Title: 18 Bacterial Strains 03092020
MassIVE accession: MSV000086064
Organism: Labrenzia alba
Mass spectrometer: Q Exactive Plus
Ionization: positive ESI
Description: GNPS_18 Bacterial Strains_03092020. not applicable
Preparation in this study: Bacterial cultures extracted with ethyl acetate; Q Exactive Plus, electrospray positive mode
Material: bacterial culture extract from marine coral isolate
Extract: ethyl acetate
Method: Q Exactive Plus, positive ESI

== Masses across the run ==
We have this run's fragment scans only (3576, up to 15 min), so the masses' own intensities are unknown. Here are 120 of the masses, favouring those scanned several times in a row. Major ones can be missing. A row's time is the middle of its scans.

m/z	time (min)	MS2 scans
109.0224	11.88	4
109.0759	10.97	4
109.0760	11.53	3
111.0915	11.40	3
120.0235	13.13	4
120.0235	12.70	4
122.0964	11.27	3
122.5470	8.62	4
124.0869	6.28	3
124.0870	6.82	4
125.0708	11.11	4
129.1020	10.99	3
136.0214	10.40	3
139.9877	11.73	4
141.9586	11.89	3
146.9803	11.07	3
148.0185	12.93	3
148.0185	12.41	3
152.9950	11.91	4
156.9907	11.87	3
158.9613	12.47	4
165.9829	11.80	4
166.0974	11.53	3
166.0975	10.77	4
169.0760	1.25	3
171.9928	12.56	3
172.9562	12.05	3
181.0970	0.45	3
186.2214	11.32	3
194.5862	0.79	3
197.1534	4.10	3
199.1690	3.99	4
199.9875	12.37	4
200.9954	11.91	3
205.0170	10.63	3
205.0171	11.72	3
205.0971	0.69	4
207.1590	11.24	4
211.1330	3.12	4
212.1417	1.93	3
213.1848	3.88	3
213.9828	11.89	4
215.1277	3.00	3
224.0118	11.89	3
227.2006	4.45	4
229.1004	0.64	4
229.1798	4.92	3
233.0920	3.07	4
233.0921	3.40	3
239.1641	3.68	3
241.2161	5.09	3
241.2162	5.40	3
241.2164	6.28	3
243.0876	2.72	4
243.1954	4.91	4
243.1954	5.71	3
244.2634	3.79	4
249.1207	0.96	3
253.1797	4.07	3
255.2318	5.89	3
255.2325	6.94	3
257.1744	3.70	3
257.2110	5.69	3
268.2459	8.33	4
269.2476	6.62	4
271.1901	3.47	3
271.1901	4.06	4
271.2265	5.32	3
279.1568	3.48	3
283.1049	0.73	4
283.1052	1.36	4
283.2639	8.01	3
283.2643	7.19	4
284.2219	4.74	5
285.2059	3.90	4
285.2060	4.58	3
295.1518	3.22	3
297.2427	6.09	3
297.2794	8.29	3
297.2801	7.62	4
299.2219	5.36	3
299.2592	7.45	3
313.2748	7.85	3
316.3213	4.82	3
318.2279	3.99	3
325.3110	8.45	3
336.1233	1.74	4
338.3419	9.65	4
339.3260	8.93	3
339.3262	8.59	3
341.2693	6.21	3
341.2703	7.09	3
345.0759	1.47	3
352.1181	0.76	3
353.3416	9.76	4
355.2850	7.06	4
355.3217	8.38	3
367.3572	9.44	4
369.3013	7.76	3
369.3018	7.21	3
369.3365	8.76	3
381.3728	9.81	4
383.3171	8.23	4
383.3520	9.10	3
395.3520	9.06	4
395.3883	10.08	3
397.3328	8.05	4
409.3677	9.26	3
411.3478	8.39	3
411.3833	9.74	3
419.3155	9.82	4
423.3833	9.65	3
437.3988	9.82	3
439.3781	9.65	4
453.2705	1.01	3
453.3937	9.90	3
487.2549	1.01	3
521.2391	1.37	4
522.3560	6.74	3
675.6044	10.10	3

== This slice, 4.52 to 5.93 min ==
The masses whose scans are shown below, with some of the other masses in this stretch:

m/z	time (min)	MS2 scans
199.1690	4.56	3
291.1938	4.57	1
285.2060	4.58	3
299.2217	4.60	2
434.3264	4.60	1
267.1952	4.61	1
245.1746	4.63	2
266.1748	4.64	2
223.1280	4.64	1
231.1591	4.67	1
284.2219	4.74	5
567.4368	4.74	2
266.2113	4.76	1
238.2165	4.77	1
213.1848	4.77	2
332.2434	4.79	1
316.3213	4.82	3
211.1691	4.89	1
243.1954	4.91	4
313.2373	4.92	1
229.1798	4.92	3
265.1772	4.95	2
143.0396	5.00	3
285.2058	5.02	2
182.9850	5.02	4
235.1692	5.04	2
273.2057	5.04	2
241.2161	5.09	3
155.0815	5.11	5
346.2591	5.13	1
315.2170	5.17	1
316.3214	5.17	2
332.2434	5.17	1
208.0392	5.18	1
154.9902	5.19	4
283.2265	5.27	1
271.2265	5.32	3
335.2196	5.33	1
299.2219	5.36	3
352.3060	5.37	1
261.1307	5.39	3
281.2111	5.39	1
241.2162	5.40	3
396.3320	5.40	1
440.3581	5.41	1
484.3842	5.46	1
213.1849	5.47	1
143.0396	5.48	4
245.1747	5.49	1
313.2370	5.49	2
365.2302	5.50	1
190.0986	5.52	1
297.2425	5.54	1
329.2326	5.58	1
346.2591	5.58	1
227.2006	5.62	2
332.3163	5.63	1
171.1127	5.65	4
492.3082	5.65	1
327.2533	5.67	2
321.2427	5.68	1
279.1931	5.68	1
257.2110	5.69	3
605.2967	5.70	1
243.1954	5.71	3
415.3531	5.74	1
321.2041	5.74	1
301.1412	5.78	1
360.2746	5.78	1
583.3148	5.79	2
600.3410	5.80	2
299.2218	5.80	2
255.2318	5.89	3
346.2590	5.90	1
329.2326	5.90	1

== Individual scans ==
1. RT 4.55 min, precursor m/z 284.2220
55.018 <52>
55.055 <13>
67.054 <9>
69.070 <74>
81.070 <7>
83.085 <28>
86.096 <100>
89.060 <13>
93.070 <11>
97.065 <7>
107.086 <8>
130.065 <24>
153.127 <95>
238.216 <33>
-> C16H30NO3+; most likely C16H29NO3 as [M+H]+. No structure assigned. Estimated probability 0.97. Class: Carboxylic acids and derivatives.
Peak assignments: 238.216: C15H28NO+ | 153.127: C10H17O+ | 130.065: C9H8N+ | 107.086: C8H11+ | 97.065: C6H9O+ | 93.070: C7H9+ | 86.096: C5H12N+ | 83.085: C6H11+ | 81.070: C6H9+ | 69.070: C5H9+ | 67.054: C5H7+ | 55.055: C4H7+ | 55.018: C3H3O+

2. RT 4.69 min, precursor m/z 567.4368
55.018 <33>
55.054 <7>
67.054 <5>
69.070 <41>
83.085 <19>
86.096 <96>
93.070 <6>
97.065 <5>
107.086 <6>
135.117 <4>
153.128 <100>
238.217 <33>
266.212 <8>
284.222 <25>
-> Appears at about the same time as scan 1, and the two masses fit one molecule, C16H29NO3, as [M+H]+ there and [2M+H]+ here. That would make the ion C32H59N2O6+.
Peak assignments: 284.222: C16H30NO3+ | 266.212: C16H28NO2+ | 238.217: C15H28NO+ | 153.128: C10H17O+ | 135.117: C10H15+ | 107.086: C8H11+ | 97.065: C6H9O+ | 93.070: C7H9+ | 86.096: C5H12N+ | 83.085: C6H11+ | 69.070: C5H9+ | 67.054: C5H7+ | 55.054: C4H7+ | 55.018: C3H3O+

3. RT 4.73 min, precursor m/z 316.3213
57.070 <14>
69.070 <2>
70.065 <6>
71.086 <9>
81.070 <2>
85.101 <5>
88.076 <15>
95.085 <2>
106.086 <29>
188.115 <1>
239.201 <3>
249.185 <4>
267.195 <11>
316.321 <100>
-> Composition C19H42NO2+; not identified further. Estimated probability 1.00.
Peak assignments: 316.321: C19H42NO2+ (precursor) | 95.085: C7H11+ | 85.101: C6H13+ | 81.070: C6H9+ | 71.086: C5H11+ | 69.070: C5H9+ | 57.070: C4H9+

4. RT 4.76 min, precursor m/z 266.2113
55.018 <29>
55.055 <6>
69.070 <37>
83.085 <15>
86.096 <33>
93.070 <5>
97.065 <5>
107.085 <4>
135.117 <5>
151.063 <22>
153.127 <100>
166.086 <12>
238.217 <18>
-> This mass peaks at the same time as that of scan 1, and the two masses fit one molecule, C16H29NO3, as [M+H]+ there and [M+H-H2O]+ here. So this ion is probably C16H28NO2+.
Peak assignments: 238.217: C15H28NO+ | 166.086: C9H12NO2+ | 153.127: C10H17O+ | 135.117: C10H15+ | 107.085: C8H11+ | 97.065: C6H9O+ | 93.070: C7H9+ | 86.096: C5H12N+ | 83.085: C6H11+ | 69.070: C5H9+ | 55.055: C4H7+ | 55.018: C3H3O+

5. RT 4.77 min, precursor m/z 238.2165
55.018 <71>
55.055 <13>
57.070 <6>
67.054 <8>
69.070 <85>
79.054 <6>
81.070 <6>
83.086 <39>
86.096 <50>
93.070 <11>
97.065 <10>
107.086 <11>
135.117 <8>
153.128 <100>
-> Composition C15H28NO+; not identified further. Estimated probability 0.98.
Peak assignments: 153.128: C10H17O+ | 135.117: C10H15+ | 107.086: C8H11+ | 97.065: C6H9O+ | 93.070: C7H9+ | 86.096: C5H12N+ | 83.086: C6H11+ | 81.070: C6H9+ | 79.054: C6H7+ | 69.070: C5H9+ | 67.054: C5H7+ | 57.070: C4H9+ | 55.055: C4H7+ | 55.018: C3H3O+

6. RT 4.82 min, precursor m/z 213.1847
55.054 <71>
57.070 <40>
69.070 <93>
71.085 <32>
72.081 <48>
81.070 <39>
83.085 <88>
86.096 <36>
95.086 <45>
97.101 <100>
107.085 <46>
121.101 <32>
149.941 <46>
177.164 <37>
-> Neutral losses: 2 H2O to 177.164. Small ions: 97.101 C7H13+, 95.086 C7H11+, 83.085 C6H11+, 81.070 C6H9+, 71.085 C5H11+, 69.070 C5H9+, 57.070 C4H9+, 55.054 C4H7+.

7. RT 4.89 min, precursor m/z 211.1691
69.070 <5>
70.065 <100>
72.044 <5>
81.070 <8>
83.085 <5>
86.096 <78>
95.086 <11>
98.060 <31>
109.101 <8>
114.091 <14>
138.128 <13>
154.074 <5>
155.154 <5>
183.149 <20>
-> Small ions: 155.154 C9H19N2+, 138.128 C9H16N+, 109.101 C8H13+, 95.086 C7H11+, 83.085 C6H11+, 81.070 C6H9+.

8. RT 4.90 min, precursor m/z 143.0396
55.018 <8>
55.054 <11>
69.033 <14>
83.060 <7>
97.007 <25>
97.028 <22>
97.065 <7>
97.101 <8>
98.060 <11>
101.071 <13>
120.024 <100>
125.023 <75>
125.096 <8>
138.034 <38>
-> Small ions: 98.060 C5H8NO+, 97.065 C6H9O+, 83.060 C4H7N2+, 69.033 C4H5O+.

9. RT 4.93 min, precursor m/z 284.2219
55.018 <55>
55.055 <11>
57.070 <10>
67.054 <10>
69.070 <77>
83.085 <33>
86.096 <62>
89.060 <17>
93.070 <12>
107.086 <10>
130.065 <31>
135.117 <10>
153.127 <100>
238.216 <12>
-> C16H30NO3+; most likely C16H29NO3 as [M+H]+. No structure assigned. Estimated probability 0.97. Class: Carboxylic acids and derivatives.
Peak assignments: 238.216: C15H28NO+ | 153.127: C10H17O+ | 135.117: C10H15+ | 130.065: C9H8N+ | 107.086: C8H11+ | 93.070: C7H9+ | 86.096: C5H12N+ | 83.085: C6H11+ | 69.070: C5H9+ | 67.054: C5H7+ | 57.070: C4H9+ | 55.055: C4H7+ | 55.018: C3H3O+

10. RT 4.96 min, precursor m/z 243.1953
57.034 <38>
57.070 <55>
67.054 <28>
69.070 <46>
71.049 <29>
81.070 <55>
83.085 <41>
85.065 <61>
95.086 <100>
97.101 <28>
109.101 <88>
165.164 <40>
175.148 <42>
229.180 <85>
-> C14H27O3+; most likely C14H26O3 as [M+H]+. No structure assigned. Estimated probability 0.98.
Chance of each structure for C14H26O3 [M+H]+: methyl 11-oxotridecanoate, CCC(=O)CCCCCCCCCC(=O)OC: 14% | not listed: 86%
Peak assignments: 229.180: C13H25O3+ | 175.148: C13H19+ | 165.164: C12H21+ | 109.101: C8H13+ | 97.101: C7H13+ | 95.086: C7H11+ | 85.065: C5H9O+ | 83.085: C6H11+ | 81.070: C6H9+ | 71.049: C4H7O+ | 69.070: C5H9+ | 67.054: C5H7+ | 57.070: C4H9+ | 57.034: C3H5O+

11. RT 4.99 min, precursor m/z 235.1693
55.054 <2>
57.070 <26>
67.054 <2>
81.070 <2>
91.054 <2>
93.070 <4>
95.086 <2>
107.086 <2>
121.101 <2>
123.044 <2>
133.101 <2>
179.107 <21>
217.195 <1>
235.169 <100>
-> Composition C15H23O2+; not identified further. Estimated probability 1.00.
Peak assignments: 235.169: C15H23O2+ (precursor) | 179.107: C11H15O2+ | 133.101: C10H13+ | 123.044: C7H7O2+ | 121.101: C9H13+ | 107.086: C8H11+ | 95.086: C7H11+ | 93.070: C7H9+ | 91.054: C7H7+ | 81.070: C6H9+ | 67.054: C5H7+ | 57.070: C4H9+ | 55.054: C4H7+

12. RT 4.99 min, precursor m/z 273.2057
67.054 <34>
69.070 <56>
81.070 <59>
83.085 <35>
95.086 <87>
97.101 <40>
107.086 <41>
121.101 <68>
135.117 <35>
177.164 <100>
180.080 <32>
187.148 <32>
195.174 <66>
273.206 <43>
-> Tentatively 14-methoxy-14-oxotetradecanoic acid, COC(=O)CCCCCCCCCCCCC(=O)O or a related isomer (C15H28O4, [M+H]+). Estimated probability 0.52.
Chance of each structure for C15H28O4 [M+H]+: 14-methoxy-14-oxotetradecanoic acid, COC(=O)CCCCCCCCCCCCC(=O)O: 35% | Pentadecanedioic acid, O=C(O)CCCCCCCCCCCCCC(=O)O: 6% | not listed: 59%
Peak assignments: 273.206: C15H29O4+ (precursor) | 195.174: C13H23O+ | 187.148: C14H19+ | 177.164: C13H21+ | 135.117: C10H15+ | 121.101: C9H13+ | 107.086: C8H11+ | 97.101: C7H13+ | 95.086: C7H11+ | 83.085: C6H11+ | 81.070: C6H9+ | 69.070: C5H9+ | 67.054: C5H7+

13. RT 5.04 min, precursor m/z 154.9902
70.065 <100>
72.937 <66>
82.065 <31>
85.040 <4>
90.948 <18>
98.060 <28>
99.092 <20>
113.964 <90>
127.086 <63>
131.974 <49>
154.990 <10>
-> Probably not a sample metabolite as such: iron adduct ion, FeC4H7N2O+. Estimated probability 0.95.

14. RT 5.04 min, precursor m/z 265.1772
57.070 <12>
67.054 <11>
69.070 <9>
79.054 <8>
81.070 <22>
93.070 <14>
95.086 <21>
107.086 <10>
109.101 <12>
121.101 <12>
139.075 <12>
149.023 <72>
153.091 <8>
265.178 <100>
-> Comes out with scan 10, and together they fit one molecule, C14H26O3, as [M+H]+ there and [M+Na]+ here. The ion is then C14H26NaO3+.
Peak assignments: 265.178: C14H26NaO3+ (precursor) | 153.091: C9H13O2+ | 139.075: C8H11O2+ | 121.101: C9H13+ | 109.101: C8H13+ | 107.086: C8H11+ | 95.086: C7H11+ | 93.070: C7H9+ | 81.070: C6H9+ | 79.054: C6H7+ | 69.070: C5H9+ | 67.054: C5H7+ | 57.070: C4H9+

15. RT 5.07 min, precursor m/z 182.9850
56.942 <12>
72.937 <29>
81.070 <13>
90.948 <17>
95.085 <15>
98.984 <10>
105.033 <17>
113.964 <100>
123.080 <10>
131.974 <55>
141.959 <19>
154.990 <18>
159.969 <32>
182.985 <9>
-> Likely inorganic or metal-containing ion. A better scan would help confirm this. Estimated probability 0.78.

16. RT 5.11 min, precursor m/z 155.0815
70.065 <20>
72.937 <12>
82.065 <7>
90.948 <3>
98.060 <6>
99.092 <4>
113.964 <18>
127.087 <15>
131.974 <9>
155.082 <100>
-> Likely Cyclo-prolylglycine, O=C1NCC(=O)N2CCCC12 or a close isomer (C7H10N2O2, [M+H]+). Estimated probability 0.76. Class: Carboxylic acids and derivatives.
Peak assignments: 155.082: C7H11N2O2+ (precursor) | 127.087: C6H11N2O+ | 99.092: C5H11N2+ | 98.060: C5H8NO+ | 82.065: C5H8N+ | 70.065: C4H8N+

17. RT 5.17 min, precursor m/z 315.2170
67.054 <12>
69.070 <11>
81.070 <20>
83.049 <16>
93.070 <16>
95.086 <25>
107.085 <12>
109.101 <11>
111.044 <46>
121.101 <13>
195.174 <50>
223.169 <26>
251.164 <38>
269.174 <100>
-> C17H31O5+; most likely C17H30O5 as [M+H]+. No structure assigned. Estimated probability 0.87.
Peak assignments: 269.174: C15H25O4+ | 251.164: C15H23O3+ | 223.169: C14H23O2+ | 195.174: C13H23O+ | 121.101: C9H13+ | 111.044: C6H7O2+ | 109.101: C8H13+ | 107.085: C8H11+ | 95.086: C7H11+ | 93.070: C7H9+ | 83.049: C5H7O+ | 81.070: C6H9+ | 69.070: C5H9+ | 67.054: C5H7+

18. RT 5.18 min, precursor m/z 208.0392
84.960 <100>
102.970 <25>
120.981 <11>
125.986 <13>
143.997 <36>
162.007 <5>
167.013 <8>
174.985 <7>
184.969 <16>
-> Probably not a sample metabolite as such: calcium adduct ion, CaC7H10N3O2+. Estimated probability 0.66.

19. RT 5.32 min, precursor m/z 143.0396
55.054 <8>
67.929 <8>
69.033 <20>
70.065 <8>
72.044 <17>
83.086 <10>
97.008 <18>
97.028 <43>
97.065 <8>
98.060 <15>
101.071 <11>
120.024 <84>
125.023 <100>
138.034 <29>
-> Small ions: 98.060 C5H8NO+, 97.065 C6H9O+, 72.044 C3H6NO+, 70.065 C4H8N+, 69.033 C4H5O+.

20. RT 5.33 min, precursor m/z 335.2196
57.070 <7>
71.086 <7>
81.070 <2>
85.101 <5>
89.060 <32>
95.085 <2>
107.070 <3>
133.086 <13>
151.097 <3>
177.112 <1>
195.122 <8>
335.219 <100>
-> Ion formula probably C18H32NaO4+. Estimated probability 0.51.
Peak assignments: 335.219: C18H32NaO4+ (precursor) | 151.097: C6H15O4+ | 107.070: C4H11O3+ | 95.085: C7H11+ | 85.101: C6H13+ | 81.070: C6H9+ | 71.086: C5H11+ | 57.070: C4H9+

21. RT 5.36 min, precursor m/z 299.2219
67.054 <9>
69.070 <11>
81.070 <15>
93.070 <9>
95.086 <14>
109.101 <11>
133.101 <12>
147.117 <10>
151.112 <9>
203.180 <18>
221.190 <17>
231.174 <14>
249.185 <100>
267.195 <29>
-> Tentatively the lipid FA 16:2;O2 methyl ester (C17H30O4, [M+H]+). Estimated probability 0.55.
Peak assignments: 267.195: C16H27O3+ | 249.185: C16H25O2+ | 231.174: C16H23O+ | 221.190: C15H25O+ | 203.180: C15H23+ | 151.112: C10H15O+ | 147.117: C11H15+ | 133.101: C10H13+ | 109.101: C8H13+ | 95.086: C7H11+ | 93.070: C7H9+ | 81.070: C6H9+ | 69.070: C5H9+ | 67.054: C5H7+

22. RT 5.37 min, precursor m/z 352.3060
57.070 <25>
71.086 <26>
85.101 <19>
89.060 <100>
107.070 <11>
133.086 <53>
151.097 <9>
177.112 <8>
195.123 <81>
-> Tentatively 2-[2-[2-(2-decoxyethoxy)ethoxy]ethoxy]ethanol, CCCCCCCCCCOCCOCCOCCOCCO or a related isomer (C18H38O5, [M+NH4]+). Estimated probability 0.58. Class: Organooxygen compounds.
Peak assignments: 195.123: C8H19O5+ | 151.097: C6H15O4+ | 107.070: C4H11O3+ | 85.101: C6H13+ | 71.086: C5H11+ | 57.070: C4H9+

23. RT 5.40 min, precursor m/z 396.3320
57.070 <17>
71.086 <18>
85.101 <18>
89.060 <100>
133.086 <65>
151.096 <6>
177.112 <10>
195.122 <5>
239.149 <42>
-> Tentatively 2-[2-[2-[2-(2-decoxyethoxy)ethoxy]ethoxy]ethoxy]ethanol, CCCCCCCCCCOCCOCCOCCOCCOCCO or a related isomer (C20H42O6, [M+NH4]+). Estimated probability 0.51. Class: Organooxygen compounds.
Peak assignments: 239.149: C10H23O6+ | 177.112: C8H17O4+ | 151.096: C6H15O4+ | 133.086: C6H13O3+ | 89.060: C4H9O2+ | 85.101: C6H13+ | 71.086: C5H11+ | 57.070: C4H9+

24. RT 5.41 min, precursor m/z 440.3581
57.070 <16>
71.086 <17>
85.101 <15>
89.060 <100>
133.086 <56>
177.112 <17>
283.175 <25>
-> Tentatively CCCCCCCCCCOCCOCCOCCOCCOCCOCCO or a related isomer (C22H46O7, [M+NH4]+). Estimated probability 0.64. Class: Organooxygen compounds.
Peak assignments: 283.175: C12H27O7+ | 177.112: C8H17O4+ | 133.086: C6H13O3+ | 89.060: C4H9O2+ | 85.101: C6H13+ | 71.086: C5H11+ | 57.070: C4H9+

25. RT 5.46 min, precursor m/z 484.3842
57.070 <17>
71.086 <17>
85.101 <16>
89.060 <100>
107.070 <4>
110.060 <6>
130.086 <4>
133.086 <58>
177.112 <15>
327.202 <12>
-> Tentatively CCCCCCCCCCOCCOCCOCCOCCOCCOCCOCCO or a related isomer (C24H50O8, [M+NH4]+). Estimated probability 0.67. Class: Organooxygen compounds.
Peak assignments: 327.202: C14H31O8+ | 177.112: C8H17O4+ | 133.086: C6H13O3+ | 107.070: C4H11O3+ | 89.060: C4H9O2+ | 85.101: C6H13+ | 71.086: C5H11+ | 57.070: C4H9+

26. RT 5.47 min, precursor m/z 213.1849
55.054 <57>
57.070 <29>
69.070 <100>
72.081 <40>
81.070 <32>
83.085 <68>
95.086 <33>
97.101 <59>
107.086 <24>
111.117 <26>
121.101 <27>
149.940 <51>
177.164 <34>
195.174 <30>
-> Neutral losses: H2O to 195.174, 2 H2O to 177.164. Small ions: 111.117 C8H15+, 97.101 C7H13+, 95.086 C7H11+, 83.085 C6H11+, 81.070 C6H9+, 69.070 C5H9+, 57.070 C4H9+, 55.054 C4H7+.

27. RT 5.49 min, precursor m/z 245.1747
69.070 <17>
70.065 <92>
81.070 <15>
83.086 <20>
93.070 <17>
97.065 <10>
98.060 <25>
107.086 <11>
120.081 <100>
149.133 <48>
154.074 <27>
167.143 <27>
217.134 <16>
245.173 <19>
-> Small ions: 167.143 C11H19O+, 120.081 C8H10N+, 97.065 C6H9O+, 83.086 C6H11+, 81.070 C6H9+, 70.065 C4H8N+, 69.070 C5H9+.

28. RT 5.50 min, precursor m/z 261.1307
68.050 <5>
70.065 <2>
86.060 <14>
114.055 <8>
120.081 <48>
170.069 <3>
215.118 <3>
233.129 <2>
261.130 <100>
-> Small ions: 120.081 C8H10N+, 114.055 C5H8NO2+, 86.060 C4H8NO+, 68.050 C4H6N+.

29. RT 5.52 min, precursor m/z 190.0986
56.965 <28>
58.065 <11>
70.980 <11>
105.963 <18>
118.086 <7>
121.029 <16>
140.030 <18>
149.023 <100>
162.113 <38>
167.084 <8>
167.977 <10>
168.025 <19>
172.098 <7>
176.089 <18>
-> Small ions: 58.065 C3H8N+.

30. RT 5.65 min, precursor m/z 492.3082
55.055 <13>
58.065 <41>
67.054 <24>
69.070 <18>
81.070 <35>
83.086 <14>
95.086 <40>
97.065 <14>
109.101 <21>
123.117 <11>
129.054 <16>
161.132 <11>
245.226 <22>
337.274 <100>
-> C24H47NO7P+; most likely C24H46NO7P as [M+H]+. No structure assigned. Estimated probability 0.82. Class: Glycerophospholipids.
Chance of each structure for C24H46NO7P [M+H]+: CCCCCC=CCC=CCCCCCCCC(=O)OC(CO)COP(=O)(O)OCCNC (in silico): 9% | CCCCCC=CCC=CCCCCCCCC(=O)OCC(O)COP(=O)(O)OCCNC (in silico): 6% | not listed: 85%
Peak assignments: 337.274: C21H37O3+ | 245.226: C18H29+ | 161.132: C12H17+ | 129.054: C6H9O3+ | 123.117: C9H15+ | 109.101: C8H13+ | 97.065: C6H9O+ | 95.086: C7H11+ | 83.086: C6H11+ | 81.070: C6H9+ | 69.070: C5H9+ | 67.054: C5H7+ | 58.065: C3H8N+ | 55.055: C4H7+

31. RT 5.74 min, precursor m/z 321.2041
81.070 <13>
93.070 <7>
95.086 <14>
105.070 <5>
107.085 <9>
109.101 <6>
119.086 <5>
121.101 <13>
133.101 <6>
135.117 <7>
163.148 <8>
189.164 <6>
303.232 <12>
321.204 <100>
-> Ion formula probably C17H30NaO4+. Estimated probability 0.59.
Peak assignments: 321.204: C17H30NaO4+ (precursor) | 189.164: C14H21+ | 163.148: C12H19+ | 135.117: C10H15+ | 133.101: C10H13+ | 121.101: C9H13+ | 119.086: C9H11+ | 109.101: C8H13+ | 107.085: C8H11+ | 105.070: C8H9+ | 95.086: C7H11+ | 93.070: C7H9+ | 81.070: C6H9+

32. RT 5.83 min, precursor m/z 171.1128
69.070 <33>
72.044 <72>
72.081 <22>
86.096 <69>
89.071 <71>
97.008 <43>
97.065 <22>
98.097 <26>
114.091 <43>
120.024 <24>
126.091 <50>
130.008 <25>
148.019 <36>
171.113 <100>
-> C8H15N2O2+; most likely C8H14N2O2 as [M+H]+. No structure assigned. Estimated probability 0.82.
Peak assignments: 171.113: C8H15N2O2+ (precursor) | 126.091: C7H12NO+ | 114.091: C6H12NO+ | 98.097: C6H12N+ | 97.065: C6H9O+ | 89.071: C3H9N2O+ | 86.096: C5H12N+ | 72.081: C4H10N+ | 72.044: C3H6NO+ | 69.070: C5H9+

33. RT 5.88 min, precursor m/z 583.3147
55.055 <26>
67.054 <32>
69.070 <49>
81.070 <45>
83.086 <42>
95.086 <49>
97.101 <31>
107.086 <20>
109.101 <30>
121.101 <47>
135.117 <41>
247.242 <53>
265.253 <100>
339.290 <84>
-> Tentatively the lipid SQMG 18:1 (C27H50O11S, [M+H]+). Estimated probability 0.56.
Peak assignments: 339.290: C21H39O3+ | 265.253: C18H33O+ | 247.242: C18H31+ | 135.117: C10H15+ | 121.101: C9H13+ | 109.101: C8H13+ | 107.086: C8H11+ | 97.101: C7H13+ | 95.086: C7H11+ | 83.086: C6H11+ | 81.070: C6H9+ | 69.070: C5H9+ | 67.054: C5H7+ | 55.055: C4H7+

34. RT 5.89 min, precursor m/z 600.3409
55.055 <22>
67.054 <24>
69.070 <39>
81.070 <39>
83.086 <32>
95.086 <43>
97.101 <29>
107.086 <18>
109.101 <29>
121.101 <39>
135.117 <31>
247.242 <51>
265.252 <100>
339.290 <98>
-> Comes out with scan 33, and the two masses fit one molecule, C27H50O11S, as [M+H]+ there and [M+NH4]+ here. Tentatively the lipid SQMG 18:1 (C27H50O11S, [M+NH4]+). Estimated probability 0.57.
Peak assignments: 339.290: C21H39O3+ | 265.252: C18H33O+ | 247.242: C18H31+ | 135.117: C10H15+ | 121.101: C9H13+ | 109.101: C8H13+ | 107.086: C8H11+ | 97.101: C7H13+ | 95.086: C7H11+ | 83.086: C6H11+ | 81.070: C6H9+ | 69.070: C5H9+ | 67.054: C5H7+ | 55.055: C4H7+

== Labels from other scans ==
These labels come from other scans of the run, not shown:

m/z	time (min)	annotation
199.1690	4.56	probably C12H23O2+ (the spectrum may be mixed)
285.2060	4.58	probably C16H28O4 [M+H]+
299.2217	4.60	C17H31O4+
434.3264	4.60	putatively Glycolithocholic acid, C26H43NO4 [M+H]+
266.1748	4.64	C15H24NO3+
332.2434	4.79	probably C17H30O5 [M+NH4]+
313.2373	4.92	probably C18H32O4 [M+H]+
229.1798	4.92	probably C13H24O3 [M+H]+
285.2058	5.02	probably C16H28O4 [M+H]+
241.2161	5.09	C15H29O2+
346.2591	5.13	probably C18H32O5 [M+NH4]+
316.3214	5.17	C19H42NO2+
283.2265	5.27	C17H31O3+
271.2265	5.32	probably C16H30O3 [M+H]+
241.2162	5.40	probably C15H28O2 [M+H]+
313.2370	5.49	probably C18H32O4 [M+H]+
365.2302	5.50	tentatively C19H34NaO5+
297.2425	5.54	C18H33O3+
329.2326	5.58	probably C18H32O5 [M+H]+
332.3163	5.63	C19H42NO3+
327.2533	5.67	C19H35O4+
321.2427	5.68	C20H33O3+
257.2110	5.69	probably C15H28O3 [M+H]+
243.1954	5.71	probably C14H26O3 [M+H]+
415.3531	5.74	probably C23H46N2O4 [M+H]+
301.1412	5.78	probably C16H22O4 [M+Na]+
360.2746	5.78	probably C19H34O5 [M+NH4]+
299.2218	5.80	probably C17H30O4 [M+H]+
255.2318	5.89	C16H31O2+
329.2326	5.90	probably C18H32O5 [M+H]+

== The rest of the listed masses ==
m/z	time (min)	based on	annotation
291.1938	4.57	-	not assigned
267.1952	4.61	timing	probably [M+H-H2O]+ of the molecule that gives 285.2060 (C16H28O4)
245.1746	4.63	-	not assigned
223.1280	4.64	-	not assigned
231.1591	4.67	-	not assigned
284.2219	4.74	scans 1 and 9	probably C16H29NO3 [M+H]+
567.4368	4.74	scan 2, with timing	probably [2M+H]+ of the molecule that gives 284.2219 (C16H29NO3)
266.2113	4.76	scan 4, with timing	probably [M+H-H2O]+ of the molecule that gives 284.2219 (C16H29NO3)
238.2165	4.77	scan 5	C15H28NO+
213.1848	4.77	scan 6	not assigned
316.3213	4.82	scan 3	C19H42NO2+
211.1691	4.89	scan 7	not assigned
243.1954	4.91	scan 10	probably C14H26O3 [M+H]+
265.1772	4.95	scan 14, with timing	probably [M+Na]+ of the molecule that gives 243.1954 (C14H26O3)
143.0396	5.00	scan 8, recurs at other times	not assigned (perhaps background, or a peak's tail)
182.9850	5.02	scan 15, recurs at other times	probably an inorganic or metal-containing ion (perhaps background, or a peak's tail)
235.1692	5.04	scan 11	C15H23O2+
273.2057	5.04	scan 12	tentatively 14-methoxy-14-oxotetradecanoic acid or an isomer, C15H28O4 [M+H]+
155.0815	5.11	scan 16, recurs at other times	likely Cyclo-prolylglycine or an isomer, C7H10N2O2 [M+H]+ (perhaps background, or a peak's tail)
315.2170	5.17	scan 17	probably C17H30O5 [M+H]+
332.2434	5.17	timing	probably [M+NH4]+ of the molecule that gives 315.2170 (C17H30O5)
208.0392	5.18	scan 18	probably a calcium adduct ion
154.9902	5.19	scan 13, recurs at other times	probably an iron adduct ion (perhaps background, or a peak's tail)
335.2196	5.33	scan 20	tentatively C18H32NaO4+
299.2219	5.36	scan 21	tentatively FA 16:2;O2 methyl ester, C17H30O4 [M+H]+
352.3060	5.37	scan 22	tentatively 2-[2-[2-(2-decoxyethoxy)ethoxy]ethoxy]ethanol or an isomer, C18H38O5 [M+NH4]+, usually a lab contaminant
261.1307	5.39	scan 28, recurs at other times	not assigned (perhaps background, or a peak's tail)
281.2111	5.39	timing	probably [M+H-H2O]+ of the molecule that gives 299.2219 (tentatively FA 16:2;O2 methyl ester)
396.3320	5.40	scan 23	tentatively 2-[2-[2-[2-(2-decoxyethoxy)ethoxy]ethoxy]ethoxy]ethanol or an isomer, C20H42O6 [M+NH4]+, usually a lab contaminant
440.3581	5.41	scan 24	tentatively CCCCCCCCCCOCCOCCOCCOCCOCCOCCO or an isomer, C22H46O7 [M+NH4]+, usually a lab contaminant
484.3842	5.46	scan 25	tentatively CCCCCCCCCCOCCOCCOCCOCCOCCOCCOCCO or an isomer, C24H50O8 [M+NH4]+, usually a lab contaminant
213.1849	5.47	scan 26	not assigned
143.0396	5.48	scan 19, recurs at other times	not assigned (perhaps background, or a peak's tail)
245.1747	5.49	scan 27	not assigned
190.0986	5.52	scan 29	not assigned
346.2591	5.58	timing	probably [M+NH4]+ of the molecule that gives 329.2326 (C18H32O5)
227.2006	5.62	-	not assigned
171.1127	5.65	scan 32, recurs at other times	probably C8H14N2O2 [M+H]+ (perhaps background, or a peak's tail)
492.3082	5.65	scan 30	probably C24H46NO7P [M+H]+
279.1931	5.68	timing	probably [M+Na]+ of the molecule that gives 257.2110 (C15H28O3)
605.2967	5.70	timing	probably [M+Na]+ of the molecule that gives 583.3148 (tentatively SQMG 18:1)
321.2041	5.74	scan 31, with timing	probably [M+Na]+ of the molecule that gives 299.2218 (C17H30O4)
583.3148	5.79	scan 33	tentatively SQMG 18:1, C27H50O11S [M+H]+
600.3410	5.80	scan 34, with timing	probably [M+NH4]+ of the molecule that gives 583.3148 (tentatively SQMG 18:1)
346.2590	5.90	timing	probably [M+NH4]+ of the molecule that gives 329.2326 (C18H32O5)

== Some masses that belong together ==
- At 4.58 min, 2 masses probably come from one molecule, C16H28O4: 285.2060 [M+H]+ and 267.1952 [M+H-H2O]+.
- At 4.74 min, 3 masses probably come from one molecule, C16H29NO3: 284.2219 [M+H]+, 266.2113 [M+H-H2O]+ and 567.4368 [2M+H]+.
- At 4.91 min, 2 masses probably come from one molecule, C14H26O3: 243.1954 [M+H]+ and 265.1772 [M+Na]+.
- At 5.17 min, 2 masses probably come from one molecule, C17H30O5: 315.2170 [M+H]+ and 332.2434 [M+NH4]+.
- At 5.36 min, 2 masses probably come from one molecule, tentatively FA 16:2;O2 methyl ester (C17H30O4): 299.2219 [M+H]+ and 281.2111 [M+H-H2O]+.
- At 5.58 min, 2 masses probably come from one molecule, C18H32O5: 329.2326 [M+H]+ and 346.2591 [M+NH4]+.
- At 5.69 min, 2 masses probably come from one molecule, C15H28O3: 257.2110 [M+H]+ and 279.1931 [M+Na]+.
- At 5.79 min, 3 masses probably come from one molecule, tentatively SQMG 18:1 (C27H50O11S): 583.3148 [M+H]+, 605.2967 [M+Na]+ and 600.3410 [M+NH4]+.
- At 5.80 min, 2 masses probably come from one molecule, C17H30O4: 299.2218 [M+H]+ and 321.2041 [M+Na]+.
- At 5.90 min, 2 masses probably come from one molecule, C18H32O5: 329.2326 [M+H]+ and 346.2590 [M+NH4]+.